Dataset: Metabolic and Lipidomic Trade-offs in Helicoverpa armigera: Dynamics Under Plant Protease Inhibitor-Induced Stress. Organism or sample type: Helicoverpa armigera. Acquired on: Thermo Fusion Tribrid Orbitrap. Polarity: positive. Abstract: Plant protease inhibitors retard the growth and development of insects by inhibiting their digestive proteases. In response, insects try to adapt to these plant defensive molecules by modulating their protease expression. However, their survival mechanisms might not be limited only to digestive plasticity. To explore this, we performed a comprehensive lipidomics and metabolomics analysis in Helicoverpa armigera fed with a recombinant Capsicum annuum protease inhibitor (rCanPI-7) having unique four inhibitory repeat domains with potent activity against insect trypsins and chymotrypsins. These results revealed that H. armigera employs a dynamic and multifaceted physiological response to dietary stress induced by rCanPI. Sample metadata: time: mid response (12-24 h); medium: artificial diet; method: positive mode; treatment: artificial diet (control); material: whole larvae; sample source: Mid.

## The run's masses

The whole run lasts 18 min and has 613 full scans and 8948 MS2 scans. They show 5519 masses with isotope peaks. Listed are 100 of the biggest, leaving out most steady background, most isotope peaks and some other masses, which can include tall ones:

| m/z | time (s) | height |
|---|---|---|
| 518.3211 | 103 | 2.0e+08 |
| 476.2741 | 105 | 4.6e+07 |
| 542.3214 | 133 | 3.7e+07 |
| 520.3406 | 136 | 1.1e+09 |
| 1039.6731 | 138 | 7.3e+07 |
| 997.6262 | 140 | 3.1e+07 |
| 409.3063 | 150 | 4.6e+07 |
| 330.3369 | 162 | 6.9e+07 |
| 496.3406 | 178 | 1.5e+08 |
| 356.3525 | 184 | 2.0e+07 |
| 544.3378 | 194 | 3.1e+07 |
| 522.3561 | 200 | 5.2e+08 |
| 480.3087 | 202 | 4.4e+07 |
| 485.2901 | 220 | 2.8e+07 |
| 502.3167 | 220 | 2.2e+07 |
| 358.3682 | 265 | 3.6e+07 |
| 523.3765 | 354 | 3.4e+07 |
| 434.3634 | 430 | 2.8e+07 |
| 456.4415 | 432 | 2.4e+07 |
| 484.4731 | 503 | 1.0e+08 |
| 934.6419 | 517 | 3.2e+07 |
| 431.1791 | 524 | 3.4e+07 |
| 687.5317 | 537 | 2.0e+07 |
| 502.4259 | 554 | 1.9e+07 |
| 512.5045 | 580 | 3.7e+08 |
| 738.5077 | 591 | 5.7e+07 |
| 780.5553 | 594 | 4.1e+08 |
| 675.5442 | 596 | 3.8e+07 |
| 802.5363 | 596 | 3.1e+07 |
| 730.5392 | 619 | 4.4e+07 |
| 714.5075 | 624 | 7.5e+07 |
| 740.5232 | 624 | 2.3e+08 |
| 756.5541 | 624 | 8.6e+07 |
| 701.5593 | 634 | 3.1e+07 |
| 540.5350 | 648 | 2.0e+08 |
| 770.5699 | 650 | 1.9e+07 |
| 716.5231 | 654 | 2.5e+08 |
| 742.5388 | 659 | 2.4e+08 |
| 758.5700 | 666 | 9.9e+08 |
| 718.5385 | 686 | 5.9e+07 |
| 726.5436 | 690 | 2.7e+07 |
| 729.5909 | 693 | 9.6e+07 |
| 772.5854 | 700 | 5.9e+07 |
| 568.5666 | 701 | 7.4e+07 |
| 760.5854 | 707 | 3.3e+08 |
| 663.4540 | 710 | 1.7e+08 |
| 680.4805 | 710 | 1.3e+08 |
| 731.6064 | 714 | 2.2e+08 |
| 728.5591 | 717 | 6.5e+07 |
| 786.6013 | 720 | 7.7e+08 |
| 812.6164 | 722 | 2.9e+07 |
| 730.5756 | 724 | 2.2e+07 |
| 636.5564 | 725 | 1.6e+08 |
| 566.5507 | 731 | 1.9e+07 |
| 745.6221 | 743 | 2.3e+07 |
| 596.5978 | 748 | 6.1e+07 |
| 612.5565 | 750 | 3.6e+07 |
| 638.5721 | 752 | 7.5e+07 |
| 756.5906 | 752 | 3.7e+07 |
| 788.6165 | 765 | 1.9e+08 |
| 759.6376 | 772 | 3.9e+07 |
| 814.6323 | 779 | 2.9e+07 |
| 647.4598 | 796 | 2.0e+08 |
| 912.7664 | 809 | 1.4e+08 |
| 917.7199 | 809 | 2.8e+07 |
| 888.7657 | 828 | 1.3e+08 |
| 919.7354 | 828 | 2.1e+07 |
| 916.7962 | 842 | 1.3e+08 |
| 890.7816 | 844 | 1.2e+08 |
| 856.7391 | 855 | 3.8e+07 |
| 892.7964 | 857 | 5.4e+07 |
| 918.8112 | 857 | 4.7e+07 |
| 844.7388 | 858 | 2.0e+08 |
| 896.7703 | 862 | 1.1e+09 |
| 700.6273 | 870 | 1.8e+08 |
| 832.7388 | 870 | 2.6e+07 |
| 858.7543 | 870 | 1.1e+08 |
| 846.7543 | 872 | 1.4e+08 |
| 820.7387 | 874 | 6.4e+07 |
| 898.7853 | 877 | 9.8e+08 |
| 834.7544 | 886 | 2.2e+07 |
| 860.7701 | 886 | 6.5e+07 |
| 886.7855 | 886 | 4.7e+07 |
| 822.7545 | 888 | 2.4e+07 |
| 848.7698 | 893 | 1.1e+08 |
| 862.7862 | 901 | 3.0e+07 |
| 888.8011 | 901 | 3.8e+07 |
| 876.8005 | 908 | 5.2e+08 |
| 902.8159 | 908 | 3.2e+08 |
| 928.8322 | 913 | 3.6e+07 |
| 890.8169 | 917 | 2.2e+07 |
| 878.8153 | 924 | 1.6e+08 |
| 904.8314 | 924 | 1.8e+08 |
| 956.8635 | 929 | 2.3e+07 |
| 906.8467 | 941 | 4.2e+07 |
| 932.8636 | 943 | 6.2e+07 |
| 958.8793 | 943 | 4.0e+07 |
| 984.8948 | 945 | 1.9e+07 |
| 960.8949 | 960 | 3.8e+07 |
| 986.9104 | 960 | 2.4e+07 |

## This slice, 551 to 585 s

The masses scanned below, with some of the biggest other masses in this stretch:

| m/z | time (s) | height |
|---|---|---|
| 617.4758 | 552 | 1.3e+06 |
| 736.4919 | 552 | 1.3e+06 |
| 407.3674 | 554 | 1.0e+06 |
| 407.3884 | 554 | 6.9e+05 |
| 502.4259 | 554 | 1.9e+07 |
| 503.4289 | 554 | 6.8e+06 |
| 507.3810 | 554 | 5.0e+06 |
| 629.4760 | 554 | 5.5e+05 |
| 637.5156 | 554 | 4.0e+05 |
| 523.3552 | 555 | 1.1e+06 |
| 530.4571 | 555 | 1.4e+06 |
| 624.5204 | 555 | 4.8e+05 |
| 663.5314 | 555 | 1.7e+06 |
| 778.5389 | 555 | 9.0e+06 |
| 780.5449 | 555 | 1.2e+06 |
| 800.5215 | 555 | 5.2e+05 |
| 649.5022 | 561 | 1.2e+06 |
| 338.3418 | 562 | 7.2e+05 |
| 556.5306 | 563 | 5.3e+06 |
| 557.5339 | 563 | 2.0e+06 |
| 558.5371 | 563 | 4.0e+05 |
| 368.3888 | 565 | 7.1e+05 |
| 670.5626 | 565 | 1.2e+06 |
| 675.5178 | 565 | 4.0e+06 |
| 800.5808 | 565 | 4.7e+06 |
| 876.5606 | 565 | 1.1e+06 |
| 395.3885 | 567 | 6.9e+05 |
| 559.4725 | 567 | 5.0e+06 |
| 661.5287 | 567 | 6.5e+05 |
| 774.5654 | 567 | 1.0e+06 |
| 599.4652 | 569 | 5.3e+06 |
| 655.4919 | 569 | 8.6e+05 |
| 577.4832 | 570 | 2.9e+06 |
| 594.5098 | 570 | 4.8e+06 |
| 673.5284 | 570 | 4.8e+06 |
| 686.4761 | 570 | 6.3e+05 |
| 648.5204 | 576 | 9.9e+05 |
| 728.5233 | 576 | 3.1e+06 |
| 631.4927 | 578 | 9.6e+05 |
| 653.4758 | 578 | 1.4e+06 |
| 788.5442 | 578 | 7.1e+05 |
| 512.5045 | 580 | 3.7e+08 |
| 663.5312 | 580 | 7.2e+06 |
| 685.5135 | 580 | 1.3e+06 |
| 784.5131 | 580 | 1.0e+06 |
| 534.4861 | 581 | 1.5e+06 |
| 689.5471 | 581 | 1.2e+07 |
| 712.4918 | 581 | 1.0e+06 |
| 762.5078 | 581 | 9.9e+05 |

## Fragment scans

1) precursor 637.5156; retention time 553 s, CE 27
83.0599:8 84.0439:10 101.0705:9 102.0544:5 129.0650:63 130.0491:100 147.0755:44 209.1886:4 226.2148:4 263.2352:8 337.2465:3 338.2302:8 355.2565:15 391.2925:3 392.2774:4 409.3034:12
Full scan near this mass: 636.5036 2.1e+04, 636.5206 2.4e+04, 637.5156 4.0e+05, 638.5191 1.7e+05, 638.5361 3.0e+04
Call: Likely formula C37H68N2O6 ([M+H]+, ion C37H69N2O6+).
Annotated peaks:
  m/z 83.0599 C4H7N2+
  m/z 84.0439 C4H6NO+
  m/z 101.0705 C4H9N2O+
  m/z 102.0544 C4H8NO2+
  m/z 129.0650 C5H9N2O2+
  m/z 130.0491 C5H8NO3+
  m/z 147.0755 C5H11N2O3+
  m/z 209.1886 C14H25O+
  m/z 226.2148 C14H28NO+
  m/z 263.2352 C18H31O+
  m/z 338.2302 C19H32NO4+
  m/z 355.2565 C19H35N2O4+
  m/z 409.3034 C23H41N2O4+
Candidates for C37H68N2O6 [M+H]+, with the chance of each:
  CCCCCCCCC=CCCCCCCCC(=O)OC(CCCCCC)CCCCCCC(=O)NC(CCC(N)=O)C(=O)O (in silico), p=0.05
  CCCCCCCCC=CCCCCCCCC(=O)OC(CCCCCCCCCCC)CC(=O)NC(CCC(N)=O)C(=O)O (in silico), p=0.04
  CCCCCCC=CCCCCCCCC(=O)OC(CCCCCC)CCCCCCCCC(=O)NC(CCC(N)=O)C(=O)O (in silico), p=0.03
  CCCCC=CCCCCCCCC(=O)OC(CCCCCCCCC)CCCCCCCC(=O)NC(CCC(N)=O)C(=O)O (in silico), p=0.03
  something else, p=0.85

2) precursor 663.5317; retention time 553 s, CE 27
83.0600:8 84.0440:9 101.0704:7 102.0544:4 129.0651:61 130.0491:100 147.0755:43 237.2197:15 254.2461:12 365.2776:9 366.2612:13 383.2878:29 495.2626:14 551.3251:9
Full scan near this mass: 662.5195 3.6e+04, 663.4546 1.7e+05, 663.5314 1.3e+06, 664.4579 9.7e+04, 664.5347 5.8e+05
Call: Likely formula C39H70N2O6 ([M+H]+, ion C39H71N2O6+).
Annotated peaks:
  m/z 83.0600 C4H7N2+
  m/z 84.0440 C4H6NO+
  m/z 101.0704 C4H9N2O+
  m/z 102.0544 C4H8NO2+
  m/z 129.0651 C5H9N2O2+
  m/z 130.0491 C5H8NO3+
  m/z 147.0755 C5H11N2O3+
  m/z 237.2197 C16H29O+
  m/z 254.2461 C16H32NO+
  m/z 365.2776 C21H37N2O3+
  m/z 366.2612 C21H36NO4+
  m/z 383.2878 C21H39N2O4+
Candidates for C39H70N2O6 [M+H]+, with the chance of each:
  CCCCCC=CCC=CCCCCCCCC(=O)OC(CCCCCCCC)CCCCCCC(=O)NC(CCC(N)=O)C(=O)O (in silico), p=0.21
  something else, p=0.79

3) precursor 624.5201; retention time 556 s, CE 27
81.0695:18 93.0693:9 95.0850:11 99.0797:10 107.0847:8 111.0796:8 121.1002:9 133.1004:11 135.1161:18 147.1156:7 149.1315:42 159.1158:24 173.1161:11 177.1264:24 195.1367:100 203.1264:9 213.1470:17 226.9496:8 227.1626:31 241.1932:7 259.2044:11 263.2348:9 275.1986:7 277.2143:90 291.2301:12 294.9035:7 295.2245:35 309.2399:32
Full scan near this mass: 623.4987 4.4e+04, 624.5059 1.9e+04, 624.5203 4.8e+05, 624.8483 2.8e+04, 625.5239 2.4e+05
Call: Likely formula C37H66O6 ([M+NH4]+, ion C37H70NO6+).
Annotated peaks:
  m/z 81.0695 C6H9+
  m/z 93.0693 C7H9+
  m/z 95.0850 C7H11+
  m/z 99.0797 C6H11O+
  m/z 107.0847 C8H11+
  m/z 111.0796 C7H11O+
  m/z 121.1002 C9H13+
  m/z 133.1004 C10H13+
  m/z 135.1161 C10H15+
  m/z 147.1156 C11H15+
  m/z 149.1315 C11H17+
  m/z 159.1158 C12H15+
  m/z 173.1161 C9H17O3+
  m/z 177.1264 C12H17O+
  m/z 195.1367 C12H19O2+
  m/z 203.1264 C10H19O4+
  m/z 213.1470 C12H21O3+
  m/z 227.1626 C13H23O3+
  m/z 241.1932 C18H25+
  m/z 259.2044 C18H27O+
  m/z 263.2348 C18H31O+
  m/z 275.1986 C18H27O2+
  m/z 277.2143 C18H29O2+
  m/z 291.2301 C19H31O2+
  m/z 295.2245 C18H31O3+
  m/z 309.2399 C19H33O3+

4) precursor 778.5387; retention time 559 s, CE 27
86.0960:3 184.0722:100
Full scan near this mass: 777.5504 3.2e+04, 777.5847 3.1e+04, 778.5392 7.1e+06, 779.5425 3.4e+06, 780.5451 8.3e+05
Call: Likely formula C44H76NO8P ([M+H]+, ion C44H77NO8P+).
Annotated peaks:
  m/z 184.0722 C5H15NO4P+

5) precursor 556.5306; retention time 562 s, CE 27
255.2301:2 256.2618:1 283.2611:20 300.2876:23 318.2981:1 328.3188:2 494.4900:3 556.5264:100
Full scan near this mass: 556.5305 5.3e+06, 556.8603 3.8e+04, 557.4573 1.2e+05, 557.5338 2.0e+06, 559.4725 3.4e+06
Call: Best ion formula, uncertain: C34H70NO4+.
Annotated peaks:
  m/z 255.2301 C16H31O2+
  m/z 256.2618 C16H34NO+
  m/z 283.2611 C18H35O2+
  m/z 300.2876 C18H38NO2+
  m/z 318.2981 C18H40NO3+
  m/z 328.3188 C20H42NO2+
  m/z 494.4900 C32H64NO2+ loss of C2H6O2
  m/z 556.5264 C34H70NO4+ (precursor)

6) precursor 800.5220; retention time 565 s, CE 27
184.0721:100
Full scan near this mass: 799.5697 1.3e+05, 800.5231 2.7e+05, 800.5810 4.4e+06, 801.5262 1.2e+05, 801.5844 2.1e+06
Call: Appears at about the same time as scan 4, and together they fit one molecule, C44H76NO8P, as [M+H]+ there and [M+Na]+ here. Going by this scan only: Likely formula C46H74NO8P ([M+H]+, ion C46H75NO8P+).
Annotated peaks:
  m/z 184.0721 C5H15NO4P+

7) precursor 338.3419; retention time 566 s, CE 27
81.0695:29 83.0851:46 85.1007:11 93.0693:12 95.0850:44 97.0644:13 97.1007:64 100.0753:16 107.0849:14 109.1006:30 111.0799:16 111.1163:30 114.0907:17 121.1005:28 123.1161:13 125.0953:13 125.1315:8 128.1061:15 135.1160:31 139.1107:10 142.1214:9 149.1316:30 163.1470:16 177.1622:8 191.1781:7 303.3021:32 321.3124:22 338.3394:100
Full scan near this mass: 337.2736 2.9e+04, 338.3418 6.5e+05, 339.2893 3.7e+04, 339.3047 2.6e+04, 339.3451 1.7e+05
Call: Likely formula C22H43NO ([M+H]+, ion C22H44NO+).
Annotated peaks:
  m/z 81.0695 C6H9+
  m/z 83.0851 C6H11+
  m/z 85.1007 C6H13+
  m/z 93.0693 C7H9+
  m/z 95.0850 C7H11+
  m/z 97.0644 C6H9O+
  m/z 97.1007 C7H13+
  m/z 100.0753 C5H10NO+
  m/z 107.0849 C8H11+
  m/z 109.1006 C8H13+
  m/z 111.0799 C7H11O+
  m/z 111.1163 C8H15+
  m/z 114.0907 C6H12NO+
  m/z 121.1005 C9H13+
  m/z 123.1161 C9H15+
  m/z 125.0953 C8H13O+
  m/z 125.1315 C9H17+
  m/z 128.1061 C7H14NO+
  m/z 135.1160 C10H15+
  m/z 139.1107 C9H15O+
  m/z 142.1214 C8H16NO+
  m/z 149.1316 C11H17+
  m/z 163.1470 C12H19+
  m/z 177.1622 C13H21+
  m/z 303.3021 C22H39+ loss of H2O + NH3
  m/z 321.3124 C22H41O+ loss of NH3
  m/z 338.3394 C22H44NO+ (precursor)

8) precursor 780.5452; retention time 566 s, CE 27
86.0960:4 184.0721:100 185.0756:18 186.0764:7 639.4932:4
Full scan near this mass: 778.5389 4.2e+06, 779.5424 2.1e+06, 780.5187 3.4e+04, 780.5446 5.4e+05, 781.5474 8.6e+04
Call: Probably PC 36:6, C44H76NO8P, as [M+H]+. What was isolated is the M+2 isotope of that ion.

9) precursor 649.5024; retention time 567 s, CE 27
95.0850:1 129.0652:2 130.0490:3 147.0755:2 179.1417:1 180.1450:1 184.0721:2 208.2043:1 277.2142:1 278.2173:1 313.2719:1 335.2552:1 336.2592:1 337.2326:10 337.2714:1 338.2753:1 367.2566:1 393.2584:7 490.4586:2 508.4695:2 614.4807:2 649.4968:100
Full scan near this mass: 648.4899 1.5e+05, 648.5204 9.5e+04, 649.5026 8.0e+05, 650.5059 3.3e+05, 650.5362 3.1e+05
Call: Best ion formula, uncertain: C37H70NaO7+.
Annotated peaks:
  m/z 95.0850 C7H11+
  m/z 179.1417 C12H19O+
  m/z 277.2142 C18H29O2+
  m/z 313.2719 C19H37O3+
  m/z 337.2326 C18H34NaO4+
  m/z 337.2714 C21H37O3+
  m/z 393.2584 C21H38NaO5+
  m/z 649.4968 C37H70NaO7+ (precursor)

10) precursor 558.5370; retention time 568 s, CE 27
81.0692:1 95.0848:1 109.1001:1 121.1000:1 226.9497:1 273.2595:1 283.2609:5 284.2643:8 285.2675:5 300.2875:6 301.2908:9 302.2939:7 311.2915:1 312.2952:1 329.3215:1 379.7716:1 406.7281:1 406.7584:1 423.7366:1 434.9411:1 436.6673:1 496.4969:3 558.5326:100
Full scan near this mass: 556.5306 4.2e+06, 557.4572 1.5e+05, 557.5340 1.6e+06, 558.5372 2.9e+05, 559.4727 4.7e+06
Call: Best ion formula, uncertain: C34H70NO4+. What was isolated is the M+2 isotope of that ion.

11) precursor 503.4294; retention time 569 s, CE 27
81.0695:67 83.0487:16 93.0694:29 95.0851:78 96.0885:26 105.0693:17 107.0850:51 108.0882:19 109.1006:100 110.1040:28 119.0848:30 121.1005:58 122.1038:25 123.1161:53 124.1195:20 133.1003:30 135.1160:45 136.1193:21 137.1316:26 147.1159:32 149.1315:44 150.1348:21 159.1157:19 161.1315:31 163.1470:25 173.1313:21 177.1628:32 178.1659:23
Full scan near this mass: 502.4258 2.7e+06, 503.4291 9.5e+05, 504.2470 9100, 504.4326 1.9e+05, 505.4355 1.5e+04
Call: Likely formula C32H52O3 ([M+NH4]+, ion C32H56NO3+). What was isolated is the M+1 isotope of that ion.

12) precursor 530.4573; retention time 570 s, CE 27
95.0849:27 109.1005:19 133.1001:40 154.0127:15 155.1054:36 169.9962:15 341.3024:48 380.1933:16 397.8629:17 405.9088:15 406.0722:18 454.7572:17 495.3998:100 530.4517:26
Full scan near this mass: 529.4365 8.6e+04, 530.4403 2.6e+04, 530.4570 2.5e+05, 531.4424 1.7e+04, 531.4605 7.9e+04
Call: By mass alone: 154.0127 C6H4NO4+, 133.1001 C10H13+, 109.1005 C8H13+, 95.0849 C7H11+.

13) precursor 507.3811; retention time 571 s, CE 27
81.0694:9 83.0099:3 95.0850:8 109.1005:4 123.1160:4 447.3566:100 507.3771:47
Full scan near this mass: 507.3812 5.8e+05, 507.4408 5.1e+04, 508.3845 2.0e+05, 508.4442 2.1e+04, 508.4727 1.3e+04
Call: Likely formula C32H52O3 ([M+Na]+, ion C32H52NaO3+).
Annotated peaks:
  m/z 81.0694 C6H9+
  m/z 95.0850 C7H11+
  m/z 447.3566 C30H48NaO+ loss of C2H4O2
  m/z 507.3771 C32H52NaO3+ (precursor)

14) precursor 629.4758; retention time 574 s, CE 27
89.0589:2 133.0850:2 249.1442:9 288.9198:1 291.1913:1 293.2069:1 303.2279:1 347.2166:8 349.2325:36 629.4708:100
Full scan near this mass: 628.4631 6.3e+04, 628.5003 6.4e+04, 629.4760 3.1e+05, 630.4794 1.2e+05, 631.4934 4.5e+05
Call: This mass peaks at the same time as that of scan 3, and the two masses fit one molecule, C37H66O6, as [M+NH4]+ there and [M+Na]+ here. Without that clue: By mass alone: 133.0850 C6H13O3+, 89.0589 C4H9O2+. Candidate ion formulas, none certain: C37H66NaO6+, score 0.35.

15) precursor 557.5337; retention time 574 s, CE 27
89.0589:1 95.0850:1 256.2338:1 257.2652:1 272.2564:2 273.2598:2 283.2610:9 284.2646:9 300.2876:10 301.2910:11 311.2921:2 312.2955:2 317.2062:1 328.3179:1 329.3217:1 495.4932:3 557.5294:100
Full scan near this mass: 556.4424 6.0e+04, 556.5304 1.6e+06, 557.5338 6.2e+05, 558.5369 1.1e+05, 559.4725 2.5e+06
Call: Best ion formula, uncertain: C34H70NO4+. What was isolated is the M+1 isotope of that ion.

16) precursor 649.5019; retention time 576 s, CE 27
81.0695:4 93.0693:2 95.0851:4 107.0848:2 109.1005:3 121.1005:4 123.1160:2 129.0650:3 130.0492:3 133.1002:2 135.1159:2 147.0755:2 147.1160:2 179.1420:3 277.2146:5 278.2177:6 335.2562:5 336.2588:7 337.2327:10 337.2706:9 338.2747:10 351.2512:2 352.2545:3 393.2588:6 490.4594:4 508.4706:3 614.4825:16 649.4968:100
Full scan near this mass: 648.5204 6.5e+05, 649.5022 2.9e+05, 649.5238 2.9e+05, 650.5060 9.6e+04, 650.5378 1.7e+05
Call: Best ion formula, uncertain: C37H70NaO7+.
Annotated peaks:
  m/z 81.0695 C6H9+
  m/z 93.0693 C7H9+
  m/z 95.0851 C7H11+
  m/z 107.0848 C8H11+
  m/z 109.1005 C8H13+
  m/z 121.1005 C9H13+
  m/z 123.1160 C9H15+
  m/z 133.1002 C10H13+
  m/z 135.1159 C10H15+
  m/z 147.1160 C11H15+
  m/z 179.1420 C12H19O+
  m/z 277.2146 C18H29O2+
  m/z 335.2562 C21H35O3+
  m/z 337.2327 C18H34NaO4+
  m/z 351.2512 C21H35O4+
  m/z 393.2588 C21H38NaO5+
  m/z 649.4968 C37H70NaO7+ (precursor)

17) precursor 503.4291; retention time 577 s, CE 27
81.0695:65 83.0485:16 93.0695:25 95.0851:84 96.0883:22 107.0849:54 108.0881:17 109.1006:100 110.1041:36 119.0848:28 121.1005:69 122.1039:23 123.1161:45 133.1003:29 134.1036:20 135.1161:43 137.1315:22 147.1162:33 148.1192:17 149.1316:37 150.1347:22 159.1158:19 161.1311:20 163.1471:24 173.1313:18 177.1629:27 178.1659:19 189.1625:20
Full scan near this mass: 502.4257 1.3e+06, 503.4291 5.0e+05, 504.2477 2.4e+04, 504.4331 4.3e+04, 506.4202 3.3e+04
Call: Likely formula C32H52O3 ([M+NH4]+, ion C32H56NO3+). What was isolated is the M+1 isotope of that ion.

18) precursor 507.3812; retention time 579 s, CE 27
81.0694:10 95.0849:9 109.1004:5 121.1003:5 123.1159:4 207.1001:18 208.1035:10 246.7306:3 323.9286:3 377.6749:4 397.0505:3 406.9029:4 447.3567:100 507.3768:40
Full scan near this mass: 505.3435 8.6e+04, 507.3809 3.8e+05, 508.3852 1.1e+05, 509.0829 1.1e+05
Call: Likely formula C32H52O3 ([M+Na]+, ion C32H52NaO3+). Likely class: Prenol lipids.
Annotated peaks:
  m/z 81.0694 C6H9+
  m/z 95.0849 C7H11+
  m/z 109.1004 C8H13+
  m/z 121.1003 C9H13+
  m/z 207.1001 C12H15O3+
  m/z 447.3567 C30H48NaO+ loss of C2H4O2
  m/z 507.3768 C32H52NaO3+ (precursor)

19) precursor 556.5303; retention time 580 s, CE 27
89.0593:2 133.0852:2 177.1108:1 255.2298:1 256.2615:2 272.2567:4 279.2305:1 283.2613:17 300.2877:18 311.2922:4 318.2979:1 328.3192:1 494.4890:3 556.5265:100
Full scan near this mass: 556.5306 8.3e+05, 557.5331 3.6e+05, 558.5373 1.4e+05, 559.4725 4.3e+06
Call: Best ion formula, uncertain: C34H70NO4+. Likely class: Fatty Acyls.
Annotated peaks:
  m/z 255.2298 C16H31O2+
  m/z 256.2615 C16H34NO+
  m/z 272.2567 C16H34NO2+
  m/z 279.2305 C18H31O2+
  m/z 283.2613 C18H35O2+
  m/z 300.2877 C18H38NO2+
  m/z 311.2922 C20H39O2+
  m/z 328.3192 C20H42NO2+
  m/z 494.4890 C32H64NO2+ loss of C2H6O2
  m/z 556.5265 C34H70NO4+ (precursor)

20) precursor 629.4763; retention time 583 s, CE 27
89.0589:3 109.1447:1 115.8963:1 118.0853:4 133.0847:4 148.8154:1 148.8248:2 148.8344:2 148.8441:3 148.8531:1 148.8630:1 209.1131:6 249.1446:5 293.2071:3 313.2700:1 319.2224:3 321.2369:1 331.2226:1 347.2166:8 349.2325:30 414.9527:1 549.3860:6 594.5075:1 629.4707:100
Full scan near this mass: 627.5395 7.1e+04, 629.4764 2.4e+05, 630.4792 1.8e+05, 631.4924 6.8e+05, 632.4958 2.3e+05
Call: This mass peaks at the same time as that of scan 3, and the two masses fit one molecule, C37H66O6, as [M+NH4]+ there and [M+Na]+ here. That would make the ion C37H66NaO6+.
Annotated peaks:
  m/z 209.1131 C10H18NaO3+
  m/z 249.1446 C13H22NaO3+
  m/z 293.2071 C16H30NaO3+
  m/z 319.2224 C18H32NaO3+
  m/z 331.2226 C19H32NaO3+
  m/z 347.2166 C19H32NaO4+
  m/z 349.2325 C19H34NaO4+
  m/z 629.4707 C37H66NaO6+ (precursor)

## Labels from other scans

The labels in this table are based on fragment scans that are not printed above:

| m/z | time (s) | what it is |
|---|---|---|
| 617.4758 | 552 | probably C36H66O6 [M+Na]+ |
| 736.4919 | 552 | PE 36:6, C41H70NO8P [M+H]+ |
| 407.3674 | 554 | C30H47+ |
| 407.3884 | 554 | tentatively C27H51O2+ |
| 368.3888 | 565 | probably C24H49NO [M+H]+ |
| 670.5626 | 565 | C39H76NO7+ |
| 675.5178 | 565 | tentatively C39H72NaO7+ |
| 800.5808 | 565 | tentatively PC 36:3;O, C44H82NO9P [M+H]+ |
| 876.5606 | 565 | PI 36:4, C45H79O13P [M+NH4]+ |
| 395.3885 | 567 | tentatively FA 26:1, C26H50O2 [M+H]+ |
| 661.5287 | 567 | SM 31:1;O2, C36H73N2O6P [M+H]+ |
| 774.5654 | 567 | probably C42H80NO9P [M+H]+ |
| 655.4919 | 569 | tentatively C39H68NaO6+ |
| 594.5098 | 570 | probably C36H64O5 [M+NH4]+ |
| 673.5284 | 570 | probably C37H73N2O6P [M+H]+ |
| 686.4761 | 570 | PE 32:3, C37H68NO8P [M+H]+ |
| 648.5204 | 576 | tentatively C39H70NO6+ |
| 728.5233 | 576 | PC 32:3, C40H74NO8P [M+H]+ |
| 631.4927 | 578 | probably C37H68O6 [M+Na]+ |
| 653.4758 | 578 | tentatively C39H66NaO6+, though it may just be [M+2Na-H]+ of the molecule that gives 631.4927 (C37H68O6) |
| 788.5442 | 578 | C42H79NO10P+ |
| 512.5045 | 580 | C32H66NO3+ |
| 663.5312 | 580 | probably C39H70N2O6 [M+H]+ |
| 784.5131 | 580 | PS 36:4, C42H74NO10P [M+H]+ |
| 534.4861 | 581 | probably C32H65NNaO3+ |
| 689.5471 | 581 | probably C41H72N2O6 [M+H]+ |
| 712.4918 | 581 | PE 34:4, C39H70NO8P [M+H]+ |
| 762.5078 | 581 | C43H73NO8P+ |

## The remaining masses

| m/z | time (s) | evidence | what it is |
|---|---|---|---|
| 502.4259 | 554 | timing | probably [M+NH4]+ of the molecule that gives 507.3810 (C32H52O3) |
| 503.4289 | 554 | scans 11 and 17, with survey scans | probably an isotope peak of 502.4259 |
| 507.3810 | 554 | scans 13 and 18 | probably C32H52O3 [M+Na]+ |
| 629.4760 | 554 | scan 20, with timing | probably [M+Na]+ of the molecule that gives 624.5204 (C37H66O6) |
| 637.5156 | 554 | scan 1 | probably C37H68N2O6 [M+H]+ |
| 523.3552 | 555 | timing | probably [M+K]+ of the molecule that gives 507.3810 (C32H52O3) |
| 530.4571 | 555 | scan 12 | no label |
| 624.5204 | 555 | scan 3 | probably C37H66O6 [M+NH4]+ |
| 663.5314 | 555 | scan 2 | probably C39H70N2O6 [M+H]+ |
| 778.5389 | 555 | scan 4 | probably C44H76NO8P [M+H]+ |
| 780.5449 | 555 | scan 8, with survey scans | probably an isotope peak of 778.5389 |
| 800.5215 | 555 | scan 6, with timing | probably C46H74NO8P [M+H]+, though it may just be [M+Na]+ of the molecule that gives 778.5389 (C44H76NO8P) |
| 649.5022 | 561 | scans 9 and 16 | tentatively C37H70NaO7+ |
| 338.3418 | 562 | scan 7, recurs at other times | probably C22H43NO [M+H]+ (perhaps background, or a peak's tail) |
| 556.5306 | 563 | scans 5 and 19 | tentatively C34H70NO4+ |
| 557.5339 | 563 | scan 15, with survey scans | probably an isotope peak of 556.5306 |
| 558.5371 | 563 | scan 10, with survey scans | probably an isotope peak of 556.5306 |
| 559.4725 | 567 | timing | probably [M+H-H2O]+ of the molecule that gives 594.5098 (C36H64O5) |
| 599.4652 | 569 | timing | probably [M+Na]+ of the molecule that gives 594.5098 (C36H64O5) |
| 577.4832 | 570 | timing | probably [M+H]+ of the molecule that gives 594.5098 (C36H64O5) |
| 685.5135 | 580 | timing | probably [M+Na]+ of the molecule that gives 663.5312 (C39H70N2O6) |

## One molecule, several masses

- At 554 s, 3 masses probably come from one molecule, C32H52O3: 507.3810 [M+Na]+, 502.4259 [M+NH4]+ and 523.3552 [M+K]+.
- At 555 s, 2 masses probably come from one molecule, C37H66O6: 624.5204 [M+NH4]+ and 629.4760 [M+Na]+.
- At 570 s, 4 masses probably come from one molecule, C36H64O5: 594.5098 [M+NH4]+, 577.4832 [M+H]+, 599.4652 [M+Na]+ and 559.4725 [M+H-H2O]+.
- At 580 s, 2 masses probably come from one molecule, C39H70N2O6: 663.5312 [M+H]+ and 685.5135 [M+Na]+.